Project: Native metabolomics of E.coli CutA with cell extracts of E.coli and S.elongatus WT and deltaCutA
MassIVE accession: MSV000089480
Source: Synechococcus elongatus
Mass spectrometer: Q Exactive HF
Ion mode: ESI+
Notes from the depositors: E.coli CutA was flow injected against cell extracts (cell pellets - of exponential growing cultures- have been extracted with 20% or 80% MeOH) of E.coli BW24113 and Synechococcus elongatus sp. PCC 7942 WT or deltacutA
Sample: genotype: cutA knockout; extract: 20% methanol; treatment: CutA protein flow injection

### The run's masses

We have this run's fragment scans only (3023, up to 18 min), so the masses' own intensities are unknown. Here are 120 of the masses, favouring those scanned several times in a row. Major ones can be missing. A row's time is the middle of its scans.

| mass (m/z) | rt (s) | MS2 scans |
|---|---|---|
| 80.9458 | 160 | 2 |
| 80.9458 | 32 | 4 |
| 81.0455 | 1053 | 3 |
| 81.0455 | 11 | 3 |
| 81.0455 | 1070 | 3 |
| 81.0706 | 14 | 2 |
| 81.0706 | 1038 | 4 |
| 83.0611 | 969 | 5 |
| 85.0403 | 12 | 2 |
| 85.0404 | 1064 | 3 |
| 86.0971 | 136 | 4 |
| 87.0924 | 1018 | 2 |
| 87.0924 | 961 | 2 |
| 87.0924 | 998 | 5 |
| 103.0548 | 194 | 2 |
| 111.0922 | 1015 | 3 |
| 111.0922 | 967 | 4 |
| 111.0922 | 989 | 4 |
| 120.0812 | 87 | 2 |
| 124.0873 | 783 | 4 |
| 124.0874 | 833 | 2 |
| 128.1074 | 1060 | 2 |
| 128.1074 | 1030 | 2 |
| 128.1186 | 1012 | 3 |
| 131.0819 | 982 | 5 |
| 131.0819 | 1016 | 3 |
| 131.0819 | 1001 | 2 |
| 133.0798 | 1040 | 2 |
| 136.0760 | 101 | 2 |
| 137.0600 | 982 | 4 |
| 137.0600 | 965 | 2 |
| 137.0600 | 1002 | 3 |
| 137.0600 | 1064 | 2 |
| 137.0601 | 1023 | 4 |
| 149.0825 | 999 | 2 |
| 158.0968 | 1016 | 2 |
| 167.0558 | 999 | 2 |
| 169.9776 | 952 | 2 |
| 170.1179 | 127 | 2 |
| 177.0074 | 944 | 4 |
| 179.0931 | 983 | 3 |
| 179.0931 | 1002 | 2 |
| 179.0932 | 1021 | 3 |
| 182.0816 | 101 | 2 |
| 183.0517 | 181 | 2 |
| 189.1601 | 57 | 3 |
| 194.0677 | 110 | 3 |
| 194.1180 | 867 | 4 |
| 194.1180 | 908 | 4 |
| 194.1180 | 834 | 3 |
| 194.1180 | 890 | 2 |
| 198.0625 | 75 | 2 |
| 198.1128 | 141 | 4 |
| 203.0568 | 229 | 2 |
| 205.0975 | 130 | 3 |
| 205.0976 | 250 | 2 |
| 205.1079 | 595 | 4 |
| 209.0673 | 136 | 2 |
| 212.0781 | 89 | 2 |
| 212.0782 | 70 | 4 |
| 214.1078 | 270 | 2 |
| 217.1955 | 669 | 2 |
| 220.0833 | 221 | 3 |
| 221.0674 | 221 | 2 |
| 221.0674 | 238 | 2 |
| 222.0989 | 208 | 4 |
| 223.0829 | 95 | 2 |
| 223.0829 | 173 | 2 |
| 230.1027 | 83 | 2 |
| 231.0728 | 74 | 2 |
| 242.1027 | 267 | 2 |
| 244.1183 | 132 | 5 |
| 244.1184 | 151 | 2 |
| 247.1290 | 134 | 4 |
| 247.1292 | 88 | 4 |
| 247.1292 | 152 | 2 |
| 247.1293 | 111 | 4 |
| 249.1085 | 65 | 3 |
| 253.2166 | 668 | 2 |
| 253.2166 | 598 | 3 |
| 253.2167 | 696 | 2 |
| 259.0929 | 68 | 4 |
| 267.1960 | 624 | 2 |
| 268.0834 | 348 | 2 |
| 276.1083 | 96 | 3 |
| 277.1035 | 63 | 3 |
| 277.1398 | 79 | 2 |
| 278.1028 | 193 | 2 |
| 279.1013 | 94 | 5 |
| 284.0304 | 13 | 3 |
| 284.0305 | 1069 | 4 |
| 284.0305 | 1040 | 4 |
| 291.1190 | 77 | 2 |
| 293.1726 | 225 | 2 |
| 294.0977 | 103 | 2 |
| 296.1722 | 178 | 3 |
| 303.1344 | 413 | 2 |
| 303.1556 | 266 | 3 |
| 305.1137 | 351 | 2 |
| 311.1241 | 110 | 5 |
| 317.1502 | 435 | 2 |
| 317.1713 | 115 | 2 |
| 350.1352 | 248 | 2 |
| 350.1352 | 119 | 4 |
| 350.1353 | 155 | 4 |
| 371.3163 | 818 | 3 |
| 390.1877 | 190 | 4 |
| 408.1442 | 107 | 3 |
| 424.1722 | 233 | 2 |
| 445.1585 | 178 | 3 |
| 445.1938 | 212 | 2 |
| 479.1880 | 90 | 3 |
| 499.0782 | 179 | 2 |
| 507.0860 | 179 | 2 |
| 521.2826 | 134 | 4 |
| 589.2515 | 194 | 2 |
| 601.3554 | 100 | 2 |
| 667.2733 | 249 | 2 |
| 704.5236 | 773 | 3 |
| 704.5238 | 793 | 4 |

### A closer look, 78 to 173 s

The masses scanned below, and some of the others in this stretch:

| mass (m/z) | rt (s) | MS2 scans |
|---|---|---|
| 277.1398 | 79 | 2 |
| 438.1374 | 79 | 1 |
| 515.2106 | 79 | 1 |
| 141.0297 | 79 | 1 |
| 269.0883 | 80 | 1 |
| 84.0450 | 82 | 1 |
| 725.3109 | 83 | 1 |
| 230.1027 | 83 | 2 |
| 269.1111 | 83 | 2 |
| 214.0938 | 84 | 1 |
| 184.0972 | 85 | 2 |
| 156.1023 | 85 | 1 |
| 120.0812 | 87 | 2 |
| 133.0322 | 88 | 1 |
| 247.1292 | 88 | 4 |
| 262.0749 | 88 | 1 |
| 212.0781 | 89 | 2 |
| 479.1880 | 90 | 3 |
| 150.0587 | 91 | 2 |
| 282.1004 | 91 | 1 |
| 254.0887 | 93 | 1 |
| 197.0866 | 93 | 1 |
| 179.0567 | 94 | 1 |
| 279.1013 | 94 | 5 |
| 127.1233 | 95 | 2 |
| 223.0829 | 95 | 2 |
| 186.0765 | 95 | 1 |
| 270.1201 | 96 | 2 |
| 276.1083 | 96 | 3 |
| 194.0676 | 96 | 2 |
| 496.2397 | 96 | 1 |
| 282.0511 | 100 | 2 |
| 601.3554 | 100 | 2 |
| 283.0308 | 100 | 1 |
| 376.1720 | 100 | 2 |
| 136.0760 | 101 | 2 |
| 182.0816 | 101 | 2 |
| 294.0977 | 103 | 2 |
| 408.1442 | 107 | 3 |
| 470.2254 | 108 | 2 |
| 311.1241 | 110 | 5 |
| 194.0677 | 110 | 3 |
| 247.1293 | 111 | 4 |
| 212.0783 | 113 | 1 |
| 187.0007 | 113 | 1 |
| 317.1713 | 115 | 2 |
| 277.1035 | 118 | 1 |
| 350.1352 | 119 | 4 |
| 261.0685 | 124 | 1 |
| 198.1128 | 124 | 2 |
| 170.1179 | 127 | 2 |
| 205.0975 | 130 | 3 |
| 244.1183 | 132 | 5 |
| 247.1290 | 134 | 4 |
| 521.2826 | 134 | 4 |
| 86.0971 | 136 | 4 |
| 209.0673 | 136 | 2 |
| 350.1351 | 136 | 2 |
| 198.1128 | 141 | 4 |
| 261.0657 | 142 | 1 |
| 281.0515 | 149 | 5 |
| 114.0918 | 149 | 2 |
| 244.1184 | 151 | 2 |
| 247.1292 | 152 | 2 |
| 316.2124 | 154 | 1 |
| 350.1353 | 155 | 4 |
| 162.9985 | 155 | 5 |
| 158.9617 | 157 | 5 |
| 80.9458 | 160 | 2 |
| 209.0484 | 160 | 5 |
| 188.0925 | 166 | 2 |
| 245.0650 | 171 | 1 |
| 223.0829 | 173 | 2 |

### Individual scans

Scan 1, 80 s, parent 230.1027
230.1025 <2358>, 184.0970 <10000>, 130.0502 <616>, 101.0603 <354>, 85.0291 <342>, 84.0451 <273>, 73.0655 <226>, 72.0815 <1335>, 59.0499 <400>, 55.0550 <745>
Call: The ion is C10H16NO5+. Likely class: Carboxylic acids and derivatives.
Peak formulas, by exact mass: 55.0550 = C4H7+; 72.0815 = C4H10N+; 130.0502 = C5H8NO3+; 184.0970 = C9H14NO3+ loss of CH2O2; 230.1025 = C10H16NO5+ (precursor)

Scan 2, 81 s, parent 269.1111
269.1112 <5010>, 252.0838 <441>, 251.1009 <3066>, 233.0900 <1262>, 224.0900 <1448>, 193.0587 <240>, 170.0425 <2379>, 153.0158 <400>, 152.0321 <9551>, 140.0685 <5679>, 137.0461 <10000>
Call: Ion C10H18N2NaO5+, likely [M+Na]+ of C10H18N2O5; structure open. Likely class: Carboxylic acids and derivatives.
Structure candidates for C10H18N2O5 [M+Na]+, most likely first: gamma-glutamylvaline, CC(C)C(NC(=O)CCC(N)C(=O)O)C(=O)O (9%); CC(C)C(N)C(=O)OC(=O)CCC(N)C(=O)O (7%); none of these (84%)
Peak formulas, by exact mass: 140.0685 = C5H11NNaO2+; 152.0321 = C5H7NNaO3+; 153.0158 = C5H6NaO4+; 170.0425 = C5H9NNaO4+ loss of C5H9NO; 224.0900 = C9H15NNaO4+ loss of CH3NO; 251.1009 = C10H16N2NaO4+ loss of H2O; 269.1112 = C10H18N2NaO5+ (precursor)

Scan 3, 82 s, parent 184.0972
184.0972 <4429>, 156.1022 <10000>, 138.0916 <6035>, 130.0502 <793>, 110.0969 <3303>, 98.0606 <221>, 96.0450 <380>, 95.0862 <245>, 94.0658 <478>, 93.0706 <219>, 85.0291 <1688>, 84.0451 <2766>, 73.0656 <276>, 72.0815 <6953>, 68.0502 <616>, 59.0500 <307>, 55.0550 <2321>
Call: The ion is C9H14NO3+. May be an in-source fragment.
Peak formulas, by exact mass: 55.0550 = C4H7+; 68.0502 = C4H6N+; 72.0815 = C4H10N+; 84.0451 = C4H6NO+; 85.0291 = C4H5O2+ loss of C5H9NO; 94.0658 = C6H8N+ loss of C3H6O3; 110.0969 = C7H12N+ loss of C2H2O3; 130.0502 = C5H8NO3+ loss of C4H6; 138.0916 = C8H12NO+ loss of CH2O2; 156.1022 = C8H14NO2+ loss of CO; 184.0972 = C9H14NO3+ (precursor)

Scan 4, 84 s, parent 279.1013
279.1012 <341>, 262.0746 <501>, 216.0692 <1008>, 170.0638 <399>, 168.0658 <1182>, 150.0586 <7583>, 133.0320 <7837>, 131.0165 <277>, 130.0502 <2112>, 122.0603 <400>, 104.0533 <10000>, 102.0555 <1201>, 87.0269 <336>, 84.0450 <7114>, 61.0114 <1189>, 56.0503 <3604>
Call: Neutral formula C10H18N2O5S ([M+H]+); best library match gamma-Glutamylmethionine, SMILES CSCCC(NC(=O)CCC(N)C(=O)O)C(=O)O.
Peak formulas, by exact mass: 56.0503 = C3H6N+; 61.0114 = C2H5S+; 84.0450 = C4H6NO+; 87.0269 = C4H7S+; 102.0555 = C4H8NO2+ (*CCC(N)C(=O)O); 104.0533 = C4H10NS+; 122.0603 = C7H8NO+; 130.0502 = C5H8NO3+ (*C(=O)CCC(N)C(=O)O); 131.0165 = C5H7O2S+; 133.0320 = C5H9O2S+ (*C(CCSC)C(=O)O); 150.0586 = C5H12NO2S+ (*NC(CCSC)C(=O)O); 168.0658 = C8H10NO3+; 170.0638 = C8H12NOS+; 216.0692 = C9H14NO3S+ loss of CH5NO2; 262.0746 = C10H16NO5S+ loss of NH3; 279.1012 = C10H19N2O5S+ (precursor)

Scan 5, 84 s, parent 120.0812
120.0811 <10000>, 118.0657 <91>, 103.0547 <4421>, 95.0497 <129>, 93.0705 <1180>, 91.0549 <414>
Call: The ion is C8H10N+.
Peak formulas, by exact mass: 91.0549 = C7H7+ loss of CH3N; 93.0705 = C7H9+ loss of HCN; 103.0547 = C8H7+ loss of NH3; 120.0811 = C8H10N+ (precursor)

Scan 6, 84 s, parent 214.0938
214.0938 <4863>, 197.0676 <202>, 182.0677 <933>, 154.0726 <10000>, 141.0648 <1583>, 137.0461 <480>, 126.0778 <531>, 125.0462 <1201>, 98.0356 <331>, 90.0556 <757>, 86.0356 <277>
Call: Ion C7H12N5O3+, likely [M+H]+ of C7H11N5O3; structure open. Likely class: Carboxylic acids and derivatives.
Structure candidates for C7H11N5O3 [M+H]+, most likely first: COC(=O)CNc1nc(N)[nH]c(=O)c1N (in silico) (18%); none of these (82%)
Peak formulas, by exact mass: 90.0556 = C3H8NO2+; 125.0462 = C4H5N4O+ loss of C3H7NO2; 137.0461 = C5H5N4O+ loss of C2H7NO2; 154.0726 = C5H8N5O+ loss of C2H4O2; 182.0677 = C6H8N5O2+ loss of CH4O; 214.0938 = C7H12N5O3+ (precursor)

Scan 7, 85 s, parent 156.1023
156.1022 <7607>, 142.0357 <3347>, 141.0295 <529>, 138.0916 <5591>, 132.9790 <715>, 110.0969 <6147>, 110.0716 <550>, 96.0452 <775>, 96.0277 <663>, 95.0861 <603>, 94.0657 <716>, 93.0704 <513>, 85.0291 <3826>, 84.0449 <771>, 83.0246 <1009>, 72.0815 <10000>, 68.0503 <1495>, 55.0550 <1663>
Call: The ion is C8H14NO2+.
Peak formulas, by exact mass: 55.0550 = C4H7+; 68.0503 = C4H6N+ loss of C4H8O2; 72.0815 = C4H10N+ loss of C4H4O2; 84.0449 = C4H6NO+ loss of C4H8O; 85.0291 = C4H5O2+ loss of C4H9N; 93.0704 = C7H9+ loss of CH5NO2; 94.0657 = C6H8N+ loss of C2H6O2; 95.0861 = C7H11+ loss of CH3NO2; 96.0452 = C5H6NO+ loss of C3H8O; 110.0969 = C7H12N+ loss of CH2O2; 138.0916 = C8H12NO+ loss of H2O; 156.1022 = C8H14NO2+ (precursor)

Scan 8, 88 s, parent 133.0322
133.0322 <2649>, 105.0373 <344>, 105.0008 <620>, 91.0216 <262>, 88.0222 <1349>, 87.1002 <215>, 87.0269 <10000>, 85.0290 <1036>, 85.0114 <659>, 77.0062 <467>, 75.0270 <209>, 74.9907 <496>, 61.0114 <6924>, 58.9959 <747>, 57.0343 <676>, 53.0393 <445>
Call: Ion C5H9O2S+, likely [M+H]+ of C5H8O2S; structure open. Likely class: Lactones.
Structure candidates for C5H8O2S [M+H]+, most likely first: 3-methylsulfanyloxolan-2-one, CSC1CCOC1=O (42%); none of these (58%)
Peak formulas, by exact mass: 53.0393 = C4H5+ loss of CH4O2S; 57.0343 = C3H5O+ loss of C2H4OS; 58.9959 = C2H3S+ loss of C3H6O2; 61.0114 = C2H5S+ loss of C3H4O2; 74.9907 = C2H3OS+ loss of C3H6O; 77.0062 = C2H5OS+ loss of C3H4O; 85.0114 = C4H5S+ loss of CH4O2; 85.0290 = C4H5O2+ loss of CH4S; 87.0269 = C4H7S+ loss of CH2O2; 105.0008 = C3H5O2S+ loss of C2H4; 133.0322 = C5H9O2S+ (precursor)

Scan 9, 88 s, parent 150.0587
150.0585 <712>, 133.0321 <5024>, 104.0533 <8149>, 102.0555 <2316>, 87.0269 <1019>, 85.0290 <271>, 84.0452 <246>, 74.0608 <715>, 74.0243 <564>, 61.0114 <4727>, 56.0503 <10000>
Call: [M+H]+, C5H11NO2S, CSCCC(N)C(=O)O, Methionine [level 2]. Compound class: Organic acids and derivatives > Carboxylic acids and derivatives.
Peak formulas, by exact mass: 56.0503 = C3H6N+ loss of C2H6O2S; 61.0114 = C2H5S+ loss of C3H7NO2; 74.0243 = C2H4NO2+ loss of C3H8S; 74.0608 = C3H8NO+ loss of C2H4OS; 84.0452 = C4H6NO+; 85.0290 = C4H5O2+; 87.0269 = C4H7S+ loss of CH5NO2; 102.0555 = C4H8NO2+ loss of CH4S; 104.0533 = C4H10NS+ loss of CH2O2; 133.0321 = C5H9O2S+ loss of NH3; 150.0585 = C5H12NO2S+ (precursor)

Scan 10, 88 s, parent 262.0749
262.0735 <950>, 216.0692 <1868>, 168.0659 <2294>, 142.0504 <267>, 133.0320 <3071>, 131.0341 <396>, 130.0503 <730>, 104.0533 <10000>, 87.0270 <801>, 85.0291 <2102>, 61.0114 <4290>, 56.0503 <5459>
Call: The ion is C10H16NO5S+. Likely class: Carboxylic acids and derivatives.
Structure candidates for C10H15NO5S [M+H]+, most likely first: CSCCC(NC(=O)C1CCC(=O)O1)C(=O)O (in silico) (5%); CSCCC(NC(=O)C1=COCCO1)C(=O)O (5%); CSCCC(NC(=O)CCC(=O)C=O)C(=O)O (in silico) (4%); none of these (86%)
Peak formulas, by exact mass: 56.0503 = C3H6N+; 61.0114 = C2H5S+; 85.0291 = C4H5O2+; 87.0270 = C4H7S+; 104.0533 = C4H10NS+; 130.0503 = C5H8NO3+; 133.0320 = C5H9O2S+; 168.0659 = C8H10NO3+ loss of C2H6O2S; 216.0692 = C9H14NO3S+ loss of CH2O2; 262.0735 = C10H16NO5S+ (precursor)

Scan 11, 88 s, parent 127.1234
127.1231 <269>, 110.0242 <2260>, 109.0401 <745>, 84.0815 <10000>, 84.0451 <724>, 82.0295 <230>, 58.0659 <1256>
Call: The ion is C7H15N2+.
Peak formulas, by exact mass: 58.0659 = C3H8N+ loss of C4H7N; 84.0815 = C5H10N+ loss of C2H5N; 127.1231 = C7H15N2+ (precursor)

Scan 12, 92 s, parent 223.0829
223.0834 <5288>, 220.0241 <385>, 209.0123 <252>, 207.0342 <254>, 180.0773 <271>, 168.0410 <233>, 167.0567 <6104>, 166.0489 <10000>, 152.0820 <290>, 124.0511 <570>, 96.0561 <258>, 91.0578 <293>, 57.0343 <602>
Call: Ion C9H11N4O3+, likely [M+H]+ of C9H10N4O3; structure open. Likely class: Pteridines and derivatives.
Structure candidates for C9H10N4O3 [M+H]+, most likely first: CCC(=O)C1=NC2C(O)=NC(O)=NC2=NC1 (in silico) (14%); none of these (86%)
Peak formulas, by exact mass: 57.0343 = C3H5O+; 124.0511 = C5H6N3O+ loss of C4H5NO2; 166.0489 = C6H6N4O2+•; 167.0567 = C6H7N4O2+ loss of C3H4O; 223.0834 = C9H11N4O3+ (precursor)

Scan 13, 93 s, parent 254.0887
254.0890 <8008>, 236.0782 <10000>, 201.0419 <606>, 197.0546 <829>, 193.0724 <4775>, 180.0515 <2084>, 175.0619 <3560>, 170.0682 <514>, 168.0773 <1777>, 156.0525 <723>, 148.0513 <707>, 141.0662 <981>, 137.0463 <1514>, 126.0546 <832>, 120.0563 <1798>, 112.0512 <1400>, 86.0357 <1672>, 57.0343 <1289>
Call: Ion C9H12N5O4+, likely [M+H]+ of C9H11N5O4; structure open. Likely class: Pteridines and derivatives.
Structure candidates for C9H11N5O4 [M+H]+, most likely first: CCC(=O)C1=Nc2c([nH]c(N)nc2=O)N(O)C1O (in silico) (7%); CC(O)C(O)C1=NC2=NC(=N)NC(=O)C2NC1=O (4%); CC(O)C(=O)C1=Nc2c([nH]c(N)nc2=O)NC1O (in silico) (4%); none of these (85%)
Peak formulas, by exact mass: 57.0343 = C3H5O+; 112.0512 = C4H6N3O+; 120.0563 = C6H6N3+; 126.0546 = C6H8NO2+; 137.0463 = C5H5N4O+; 141.0662 = C6H9N2O2+; 148.0513 = C7H6N3O+; 168.0773 = C7H10N3O2+ loss of C2H2N2O2; 170.0682 = C5H8N5O2+ loss of C4H4O2; 175.0619 = C8H7N4O+ loss of CH5NO3; 180.0515 = C6H6N5O2+ loss of C3H6O2; 193.0724 = C8H9N4O2+ loss of CH3NO2; 201.0419 = C9H5N4O2+ loss of 2 H2O + NH3; 236.0782 = C9H10N5O3+ loss of H2O; 254.0890 = C9H12N5O4+ (precursor)

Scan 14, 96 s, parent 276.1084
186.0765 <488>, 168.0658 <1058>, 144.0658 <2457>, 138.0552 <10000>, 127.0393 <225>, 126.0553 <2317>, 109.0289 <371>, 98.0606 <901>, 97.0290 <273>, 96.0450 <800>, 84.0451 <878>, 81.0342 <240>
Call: The ion is C11H18NO7+.
Peak formulas, by exact mass: 84.0451 = C4H6NO+; 96.0450 = C5H6NO+; 98.0606 = C5H8NO+; 126.0553 = C6H8NO2+; 138.0552 = C7H8NO2+; 144.0658 = C6H10NO3+; 168.0658 = C8H10NO3+; 186.0765 = C8H12NO4+ loss of C3H6O3

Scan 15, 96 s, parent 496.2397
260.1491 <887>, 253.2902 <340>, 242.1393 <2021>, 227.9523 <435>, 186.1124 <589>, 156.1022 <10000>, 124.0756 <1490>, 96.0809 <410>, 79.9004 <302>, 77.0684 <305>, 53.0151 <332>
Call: Best ion formula, uncertain: C21H38NO12+. Likely class: Organooxygen compounds.
Peak formulas, by exact mass: 96.0809 = C6H10N+; 124.0756 = C7H10NO+; 156.1022 = C8H14NO2+; 186.1124 = C9H16NO3+; 242.1393 = C12H20NO4+; 260.1491 = C12H22NO5+

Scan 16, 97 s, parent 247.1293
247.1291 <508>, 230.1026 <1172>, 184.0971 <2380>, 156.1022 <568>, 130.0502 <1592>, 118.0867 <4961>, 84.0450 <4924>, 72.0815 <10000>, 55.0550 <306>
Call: This mass peaks at the same time as that of scan 2, and together they fit one molecule, C10H18N2O5, as [M+Na]+ there and [M+H]+ here. Likely gamma-glutamylvaline, CC(C)C(NC(=O)CCC(N)C(=O)O)C(=O)O (C10H18N2O5, [M+H]+). Likely class: Carboxylic acids and derivatives.
Structure candidates for C10H18N2O5 [M+H]+, most likely first: gamma-glutamylvaline, CC(C)C(NC(=O)CCC(N)C(=O)O)C(=O)O (71%); 2-amino-5-[[(1S)-1-carboxybutyl]amino]-5-oxopentanoic acid, CCCC(NC(=O)CCC(N)C(=O)O)C(=O)O (4%); none of these (25%)
Peak formulas, by exact mass: 72.0815 = C4H10N+ valine immonium; 84.0450 = C4H6NO+; 118.0867 = C5H12NO2+ (*NC(C(=O)O)C(C)C); 130.0502 = C5H8NO3+ (*C(=O)CCC(N)C(=O)O); 156.1022 = C8H14NO2+ loss of C2H5NO3; 184.0971 = C9H14NO3+ loss of CH5NO2; 230.1026 = C10H16NO5+ loss of NH3; 247.1291 = C10H19N2O5+ (precursor)

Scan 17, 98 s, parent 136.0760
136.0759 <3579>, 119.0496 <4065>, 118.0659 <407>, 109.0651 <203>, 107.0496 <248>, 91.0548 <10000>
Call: The ion is C8H10NO+. May be an in-source fragment.
Peak formulas, by exact mass: 91.0548 = C7H7+ loss of CH3NO; 118.0659 = C8H8N+ loss of H2O; 119.0496 = C8H7O+ loss of NH3; 136.0759 = C8H10NO+ (precursor)

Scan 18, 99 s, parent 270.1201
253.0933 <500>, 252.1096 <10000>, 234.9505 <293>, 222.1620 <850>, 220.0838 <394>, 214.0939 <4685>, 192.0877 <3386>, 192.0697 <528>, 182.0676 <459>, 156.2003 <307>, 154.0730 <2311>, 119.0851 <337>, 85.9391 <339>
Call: Ion C10H16N5O4+, likely [M+H]+ of C10H15N5O4; structure open.
Peak formulas, by exact mass: 154.0730 = C5H8N5O+; 182.0676 = C6H8N5O2+ loss of C4H8O2; 192.0877 = C8H10N5O+ loss of C2H6O3; 214.0939 = C7H12N5O3+ loss of C3H4O; 252.1096 = C10H14N5O3+ loss of H2O; 253.0933 = C10H13N4O4+ loss of NH3

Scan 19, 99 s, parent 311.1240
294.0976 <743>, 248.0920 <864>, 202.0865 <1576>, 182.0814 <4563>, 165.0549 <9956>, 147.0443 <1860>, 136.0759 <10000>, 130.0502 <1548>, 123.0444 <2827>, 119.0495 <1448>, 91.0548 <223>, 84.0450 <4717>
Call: [M+H]+ of Glutamyltyrosine (C14H18N2O6); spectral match. NC(CCC(=O)NC(Cc1ccc(O)cc1)C(=O)O)C(=O)O. Class: Organic acids and derivatives > Carboxylic acids and derivatives.
Peak formulas, by exact mass: 84.0450 = C4H6NO+; 91.0548 = C7H7+ benzyl/tropylium; 119.0495 = C8H7O+; 123.0444 = C7H7O2+; 130.0502 = C5H8NO3+ (*C(=O)CCC(N)C(=O)O); 136.0759 = C8H10NO+ tyrosine immonium; 147.0443 = C9H7O2+; 165.0549 = C9H9O3+ (*C(Cc1ccc(O)cc1)C(=O)O); 182.0814 = C9H12NO3+ (*NC(Cc1ccc(O)cc1)C(=O)O); 202.0865 = C12H12NO2+; 248.0920 = C13H14NO4+ loss of CH5NO2; 294.0976 = C14H16NO6+ loss of NH3

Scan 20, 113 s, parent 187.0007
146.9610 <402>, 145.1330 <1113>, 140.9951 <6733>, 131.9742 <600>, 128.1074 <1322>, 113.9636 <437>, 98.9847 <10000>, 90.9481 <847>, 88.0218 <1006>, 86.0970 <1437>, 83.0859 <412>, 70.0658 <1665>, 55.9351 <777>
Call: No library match. Formula: undetermined. Losses from the precursor: CH2O2 to 140.9951.

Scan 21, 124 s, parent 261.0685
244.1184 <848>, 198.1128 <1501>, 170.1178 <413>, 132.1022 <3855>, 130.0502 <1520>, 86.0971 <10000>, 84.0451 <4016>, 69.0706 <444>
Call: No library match. Formula: undetermined. Low-mass fragments fit 130.0502 C5H8NO3+, 84.0451 C4H6NO+. Possible markers: 84.0451 (glutamate or glutamine fragment).

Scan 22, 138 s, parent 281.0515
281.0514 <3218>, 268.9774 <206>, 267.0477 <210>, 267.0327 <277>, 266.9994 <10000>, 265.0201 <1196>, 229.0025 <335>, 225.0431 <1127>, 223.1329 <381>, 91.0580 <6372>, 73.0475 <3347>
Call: Reads as siloxane background ion.

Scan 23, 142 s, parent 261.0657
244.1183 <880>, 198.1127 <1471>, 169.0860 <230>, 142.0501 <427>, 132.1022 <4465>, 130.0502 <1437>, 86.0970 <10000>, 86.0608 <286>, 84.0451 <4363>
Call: Best ion formula, uncertain: C8H13N4O4S+. The call may need more than this one scan.
Structure candidates for C8H12N4O4S [M+H]+, most likely first: CON=C(C(=O)NCC(O)O)c1csc(N)n1 (13%); none of these (87%)
Peak formulas, by exact mass: 84.0451 = C4H6NO+; 86.0970 = C5H12N+; 130.0502 = C5H8NO3+; 142.0501 = C6H8NO3+

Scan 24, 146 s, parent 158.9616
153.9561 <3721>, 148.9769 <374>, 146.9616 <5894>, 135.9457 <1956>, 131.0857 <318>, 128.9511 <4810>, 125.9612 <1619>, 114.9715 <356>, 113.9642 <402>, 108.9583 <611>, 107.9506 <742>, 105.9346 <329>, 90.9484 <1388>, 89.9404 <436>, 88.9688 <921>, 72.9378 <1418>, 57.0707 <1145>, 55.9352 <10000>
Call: Reads as salt cluster ion.

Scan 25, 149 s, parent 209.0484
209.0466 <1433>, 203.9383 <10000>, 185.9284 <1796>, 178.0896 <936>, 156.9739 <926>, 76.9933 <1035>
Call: Reads as inorganic or metal-containing ion. This scan alone may not settle the call.

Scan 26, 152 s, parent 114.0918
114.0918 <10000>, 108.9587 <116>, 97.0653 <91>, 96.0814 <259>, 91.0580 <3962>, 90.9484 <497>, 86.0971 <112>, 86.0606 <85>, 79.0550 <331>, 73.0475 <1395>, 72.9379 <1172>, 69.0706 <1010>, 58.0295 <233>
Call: The ion is C6H12NO+.

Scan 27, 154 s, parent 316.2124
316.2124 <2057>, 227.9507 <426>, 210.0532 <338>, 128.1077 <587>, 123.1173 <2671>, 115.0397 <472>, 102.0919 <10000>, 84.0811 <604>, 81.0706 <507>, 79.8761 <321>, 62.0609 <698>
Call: Ion C16H30NO5+, likely [M+H]+ of C16H29NO5; structure open. Likely class: Fatty Acyls.
Structure candidates for C16H29NO5 [M+H]+, most likely first: COC(=O)CCC(=O)OCCN1C(C)(C)CC(O)CC1(C)C (11%); CC1(C)CC(OC(=O)CCCC(=O)O)CC(C)(C)N1CCO (in silico) (3%); COC(=O)CCC(=O)OC1CC(C)(C)N(CCO)C(C)(C)C1 (in silico) (3%); none of these (83%)
Peak formulas, by exact mass: 62.0609 = C2H8NO+; 81.0706 = C6H9+; 84.0811 = C5H10N+; 102.0919 = C5H12NO+; 115.0397 = C5H7O3+; 123.1173 = C9H15+; 128.1077 = C7H14NO+; 316.2124 = C16H30NO5+ (precursor)

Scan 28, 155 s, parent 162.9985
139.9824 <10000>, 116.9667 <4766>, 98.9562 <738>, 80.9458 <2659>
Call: Reads as inorganic or metal-containing ion.

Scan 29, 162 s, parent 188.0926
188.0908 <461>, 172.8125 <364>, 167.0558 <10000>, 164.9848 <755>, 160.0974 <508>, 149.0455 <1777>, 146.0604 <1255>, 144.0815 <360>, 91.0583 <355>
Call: Reads as siloxane background ion.

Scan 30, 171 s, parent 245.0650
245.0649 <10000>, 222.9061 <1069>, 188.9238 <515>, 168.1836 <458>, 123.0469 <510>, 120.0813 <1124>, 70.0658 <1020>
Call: The ion is C9H10N4NaO3+. Another ion of the same compound would help confirm this.

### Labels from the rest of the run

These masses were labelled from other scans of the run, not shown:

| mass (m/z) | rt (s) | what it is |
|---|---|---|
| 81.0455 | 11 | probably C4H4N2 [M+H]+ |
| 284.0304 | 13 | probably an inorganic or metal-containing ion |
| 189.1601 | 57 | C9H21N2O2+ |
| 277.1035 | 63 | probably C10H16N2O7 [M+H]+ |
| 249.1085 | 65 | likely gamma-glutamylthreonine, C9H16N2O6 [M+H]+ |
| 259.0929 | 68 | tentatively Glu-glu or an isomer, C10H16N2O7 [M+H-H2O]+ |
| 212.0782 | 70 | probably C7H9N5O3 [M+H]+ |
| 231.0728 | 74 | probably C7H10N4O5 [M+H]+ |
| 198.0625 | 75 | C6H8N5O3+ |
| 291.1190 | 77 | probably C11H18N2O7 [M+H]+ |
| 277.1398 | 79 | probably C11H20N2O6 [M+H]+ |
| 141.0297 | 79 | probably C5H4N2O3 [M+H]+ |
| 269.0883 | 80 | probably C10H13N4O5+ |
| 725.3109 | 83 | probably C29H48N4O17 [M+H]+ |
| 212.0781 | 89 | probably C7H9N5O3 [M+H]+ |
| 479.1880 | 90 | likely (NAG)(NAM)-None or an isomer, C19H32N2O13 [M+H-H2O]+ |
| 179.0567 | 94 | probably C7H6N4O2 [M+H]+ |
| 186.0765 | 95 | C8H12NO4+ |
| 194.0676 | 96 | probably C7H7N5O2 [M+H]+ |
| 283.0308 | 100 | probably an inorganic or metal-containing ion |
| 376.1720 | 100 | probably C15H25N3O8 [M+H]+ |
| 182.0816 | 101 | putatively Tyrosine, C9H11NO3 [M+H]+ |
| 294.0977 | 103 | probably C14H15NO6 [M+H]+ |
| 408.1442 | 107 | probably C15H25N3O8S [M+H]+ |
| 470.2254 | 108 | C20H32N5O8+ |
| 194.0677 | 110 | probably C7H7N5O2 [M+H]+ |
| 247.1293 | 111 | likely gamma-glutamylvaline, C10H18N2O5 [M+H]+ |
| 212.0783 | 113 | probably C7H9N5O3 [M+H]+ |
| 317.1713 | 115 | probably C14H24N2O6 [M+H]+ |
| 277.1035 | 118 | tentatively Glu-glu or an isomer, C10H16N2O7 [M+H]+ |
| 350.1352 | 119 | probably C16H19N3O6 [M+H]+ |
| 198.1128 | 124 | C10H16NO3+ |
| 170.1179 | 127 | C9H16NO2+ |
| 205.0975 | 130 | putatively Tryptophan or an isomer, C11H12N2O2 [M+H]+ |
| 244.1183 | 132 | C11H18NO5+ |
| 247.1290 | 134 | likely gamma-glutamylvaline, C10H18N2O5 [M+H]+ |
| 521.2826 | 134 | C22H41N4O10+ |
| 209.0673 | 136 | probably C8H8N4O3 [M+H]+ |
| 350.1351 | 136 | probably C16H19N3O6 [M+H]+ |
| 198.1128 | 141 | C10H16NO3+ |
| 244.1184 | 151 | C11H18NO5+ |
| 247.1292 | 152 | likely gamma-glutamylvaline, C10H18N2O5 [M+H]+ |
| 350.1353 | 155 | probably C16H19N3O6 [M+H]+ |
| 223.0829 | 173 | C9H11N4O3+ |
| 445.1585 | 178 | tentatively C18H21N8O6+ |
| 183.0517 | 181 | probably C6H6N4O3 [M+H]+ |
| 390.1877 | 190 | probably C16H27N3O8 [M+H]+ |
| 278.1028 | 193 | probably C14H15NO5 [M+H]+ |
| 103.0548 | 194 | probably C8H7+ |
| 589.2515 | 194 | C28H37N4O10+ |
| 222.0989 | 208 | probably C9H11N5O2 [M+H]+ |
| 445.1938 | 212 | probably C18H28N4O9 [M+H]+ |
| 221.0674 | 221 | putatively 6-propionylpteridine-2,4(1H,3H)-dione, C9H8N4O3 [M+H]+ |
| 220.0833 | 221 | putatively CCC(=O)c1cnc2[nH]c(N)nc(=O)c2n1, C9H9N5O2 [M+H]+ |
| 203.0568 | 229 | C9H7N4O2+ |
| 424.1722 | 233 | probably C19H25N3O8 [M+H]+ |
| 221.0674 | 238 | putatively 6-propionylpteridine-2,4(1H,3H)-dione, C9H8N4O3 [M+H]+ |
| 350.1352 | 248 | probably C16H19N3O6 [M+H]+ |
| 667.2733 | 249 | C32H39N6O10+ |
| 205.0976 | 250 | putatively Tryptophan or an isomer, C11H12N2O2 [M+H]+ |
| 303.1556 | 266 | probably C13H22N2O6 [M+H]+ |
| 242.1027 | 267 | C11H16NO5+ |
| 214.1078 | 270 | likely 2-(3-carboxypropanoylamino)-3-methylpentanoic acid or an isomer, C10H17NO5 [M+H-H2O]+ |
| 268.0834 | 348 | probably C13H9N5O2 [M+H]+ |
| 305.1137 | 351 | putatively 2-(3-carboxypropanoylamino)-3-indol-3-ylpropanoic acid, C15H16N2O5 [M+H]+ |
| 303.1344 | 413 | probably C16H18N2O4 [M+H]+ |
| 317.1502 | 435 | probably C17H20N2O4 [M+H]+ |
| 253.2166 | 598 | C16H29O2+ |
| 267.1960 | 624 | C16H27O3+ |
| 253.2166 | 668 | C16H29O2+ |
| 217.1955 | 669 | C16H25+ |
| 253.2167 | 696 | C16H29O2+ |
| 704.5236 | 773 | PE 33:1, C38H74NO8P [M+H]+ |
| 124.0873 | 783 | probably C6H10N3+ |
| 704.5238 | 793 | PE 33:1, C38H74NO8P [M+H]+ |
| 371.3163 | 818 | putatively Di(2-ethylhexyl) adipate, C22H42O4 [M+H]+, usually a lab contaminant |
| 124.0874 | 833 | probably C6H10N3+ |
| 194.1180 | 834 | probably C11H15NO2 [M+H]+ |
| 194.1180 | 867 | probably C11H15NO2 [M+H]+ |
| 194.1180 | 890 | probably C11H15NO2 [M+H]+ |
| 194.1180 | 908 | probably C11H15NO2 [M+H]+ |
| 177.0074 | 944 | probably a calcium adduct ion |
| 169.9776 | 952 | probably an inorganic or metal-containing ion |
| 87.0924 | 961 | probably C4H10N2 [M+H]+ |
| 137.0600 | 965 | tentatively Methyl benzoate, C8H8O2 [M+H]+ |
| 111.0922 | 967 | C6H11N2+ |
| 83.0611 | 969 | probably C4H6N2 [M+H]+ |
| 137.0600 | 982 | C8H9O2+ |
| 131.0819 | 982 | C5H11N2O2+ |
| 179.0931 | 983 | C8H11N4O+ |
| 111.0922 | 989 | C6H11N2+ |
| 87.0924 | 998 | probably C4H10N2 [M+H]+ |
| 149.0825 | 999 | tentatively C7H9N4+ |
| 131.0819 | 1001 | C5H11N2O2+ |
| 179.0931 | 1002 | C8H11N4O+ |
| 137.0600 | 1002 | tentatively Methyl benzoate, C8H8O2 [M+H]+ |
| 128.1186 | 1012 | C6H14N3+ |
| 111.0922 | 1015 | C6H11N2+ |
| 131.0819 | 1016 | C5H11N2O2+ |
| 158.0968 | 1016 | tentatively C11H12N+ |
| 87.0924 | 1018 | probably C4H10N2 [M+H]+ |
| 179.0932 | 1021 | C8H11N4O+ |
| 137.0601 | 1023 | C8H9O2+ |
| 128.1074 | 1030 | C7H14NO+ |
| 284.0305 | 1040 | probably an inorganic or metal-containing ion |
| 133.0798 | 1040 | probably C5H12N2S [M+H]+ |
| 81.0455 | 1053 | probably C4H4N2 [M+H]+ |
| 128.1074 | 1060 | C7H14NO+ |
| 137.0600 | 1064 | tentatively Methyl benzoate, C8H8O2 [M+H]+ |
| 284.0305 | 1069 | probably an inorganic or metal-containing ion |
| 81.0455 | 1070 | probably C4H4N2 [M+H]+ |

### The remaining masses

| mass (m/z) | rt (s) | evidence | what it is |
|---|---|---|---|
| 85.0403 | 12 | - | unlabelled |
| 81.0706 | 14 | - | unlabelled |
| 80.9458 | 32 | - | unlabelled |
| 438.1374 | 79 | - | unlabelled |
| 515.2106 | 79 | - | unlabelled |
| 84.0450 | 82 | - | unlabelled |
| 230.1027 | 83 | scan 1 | C10H16NO5+ |
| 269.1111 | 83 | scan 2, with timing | probably [M+Na]+ of the molecule that gives 247.1292 (likely gamma-glutamylvaline) |
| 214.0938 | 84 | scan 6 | probably C7H11N5O3 [M+H]+ |
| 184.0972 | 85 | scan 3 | C9H14NO3+ |
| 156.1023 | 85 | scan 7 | C8H14NO2+ |
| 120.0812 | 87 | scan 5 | C8H10N+ |
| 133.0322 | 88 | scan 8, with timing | probably [M+H-NH3]+ of the molecule that gives 150.0587 (putatively Methionine) |
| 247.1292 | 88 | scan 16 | likely gamma-glutamylvaline, C10H18N2O5 [M+H]+ |
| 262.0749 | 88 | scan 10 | C10H16NO5S+ |
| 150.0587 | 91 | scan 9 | putatively Methionine, C5H11NO2S [M+H]+ |
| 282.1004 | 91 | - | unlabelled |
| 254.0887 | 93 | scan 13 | probably C9H11N5O4 [M+H]+ |
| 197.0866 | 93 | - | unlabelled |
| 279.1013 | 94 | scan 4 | putatively gamma-Glutamylmethionine, C10H18N2O5S [M+H]+ |
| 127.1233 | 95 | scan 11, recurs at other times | C7H15N2+ (perhaps background, or a peak's tail) |
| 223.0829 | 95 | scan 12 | probably C9H10N4O3 [M+H]+ |
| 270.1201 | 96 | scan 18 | probably C10H15N5O4 [M+H]+ |
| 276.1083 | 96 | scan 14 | C11H18NO7+ |
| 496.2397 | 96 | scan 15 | tentatively C21H38NO12+ |
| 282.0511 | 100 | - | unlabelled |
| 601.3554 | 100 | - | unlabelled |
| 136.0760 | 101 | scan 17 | C8H10NO+ |
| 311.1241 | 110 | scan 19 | putatively Glutamyltyrosine, C14H18N2O6 [M+H]+ |
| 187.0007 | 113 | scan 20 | unlabelled |
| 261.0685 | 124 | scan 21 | unlabelled |
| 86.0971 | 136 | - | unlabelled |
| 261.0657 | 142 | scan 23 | tentatively C8H13N4O4S+ |
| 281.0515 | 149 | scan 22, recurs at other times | probably a siloxane background ion (perhaps background, or a peak's tail) |
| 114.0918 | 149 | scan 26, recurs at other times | probably C6H12NO+ (perhaps background, or a peak's tail) |
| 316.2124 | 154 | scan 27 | probably C16H29NO5 [M+H]+ |
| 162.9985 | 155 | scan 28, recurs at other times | probably an inorganic or metal-containing ion (perhaps background, or a peak's tail) |
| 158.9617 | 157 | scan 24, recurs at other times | probably a salt cluster ion (perhaps background, or a peak's tail) |
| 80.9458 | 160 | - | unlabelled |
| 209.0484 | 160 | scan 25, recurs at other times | probably an inorganic or metal-containing ion (perhaps background, or a peak's tail) |
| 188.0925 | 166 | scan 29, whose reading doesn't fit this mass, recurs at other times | unlabelled (perhaps background, or a peak's tail) |
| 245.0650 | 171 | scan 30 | probably C9H10N4NaO3+ |
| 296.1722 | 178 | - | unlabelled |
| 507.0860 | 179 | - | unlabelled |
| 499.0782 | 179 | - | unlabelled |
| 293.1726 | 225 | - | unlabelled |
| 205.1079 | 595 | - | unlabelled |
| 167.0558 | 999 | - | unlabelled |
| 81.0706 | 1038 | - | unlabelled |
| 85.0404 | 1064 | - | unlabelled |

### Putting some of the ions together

- At 88 s, 2 masses probably come from one molecule, likely gamma-glutamylvaline (C10H18N2O5): 247.1292 [M+H]+ and 269.1111 [M+Na]+.
- At 91 s, 2 masses probably come from one molecule, putatively Methionine (C5H11NO2S): 150.0587 [M+H]+ and 133.0322 [M+H-NH3]+.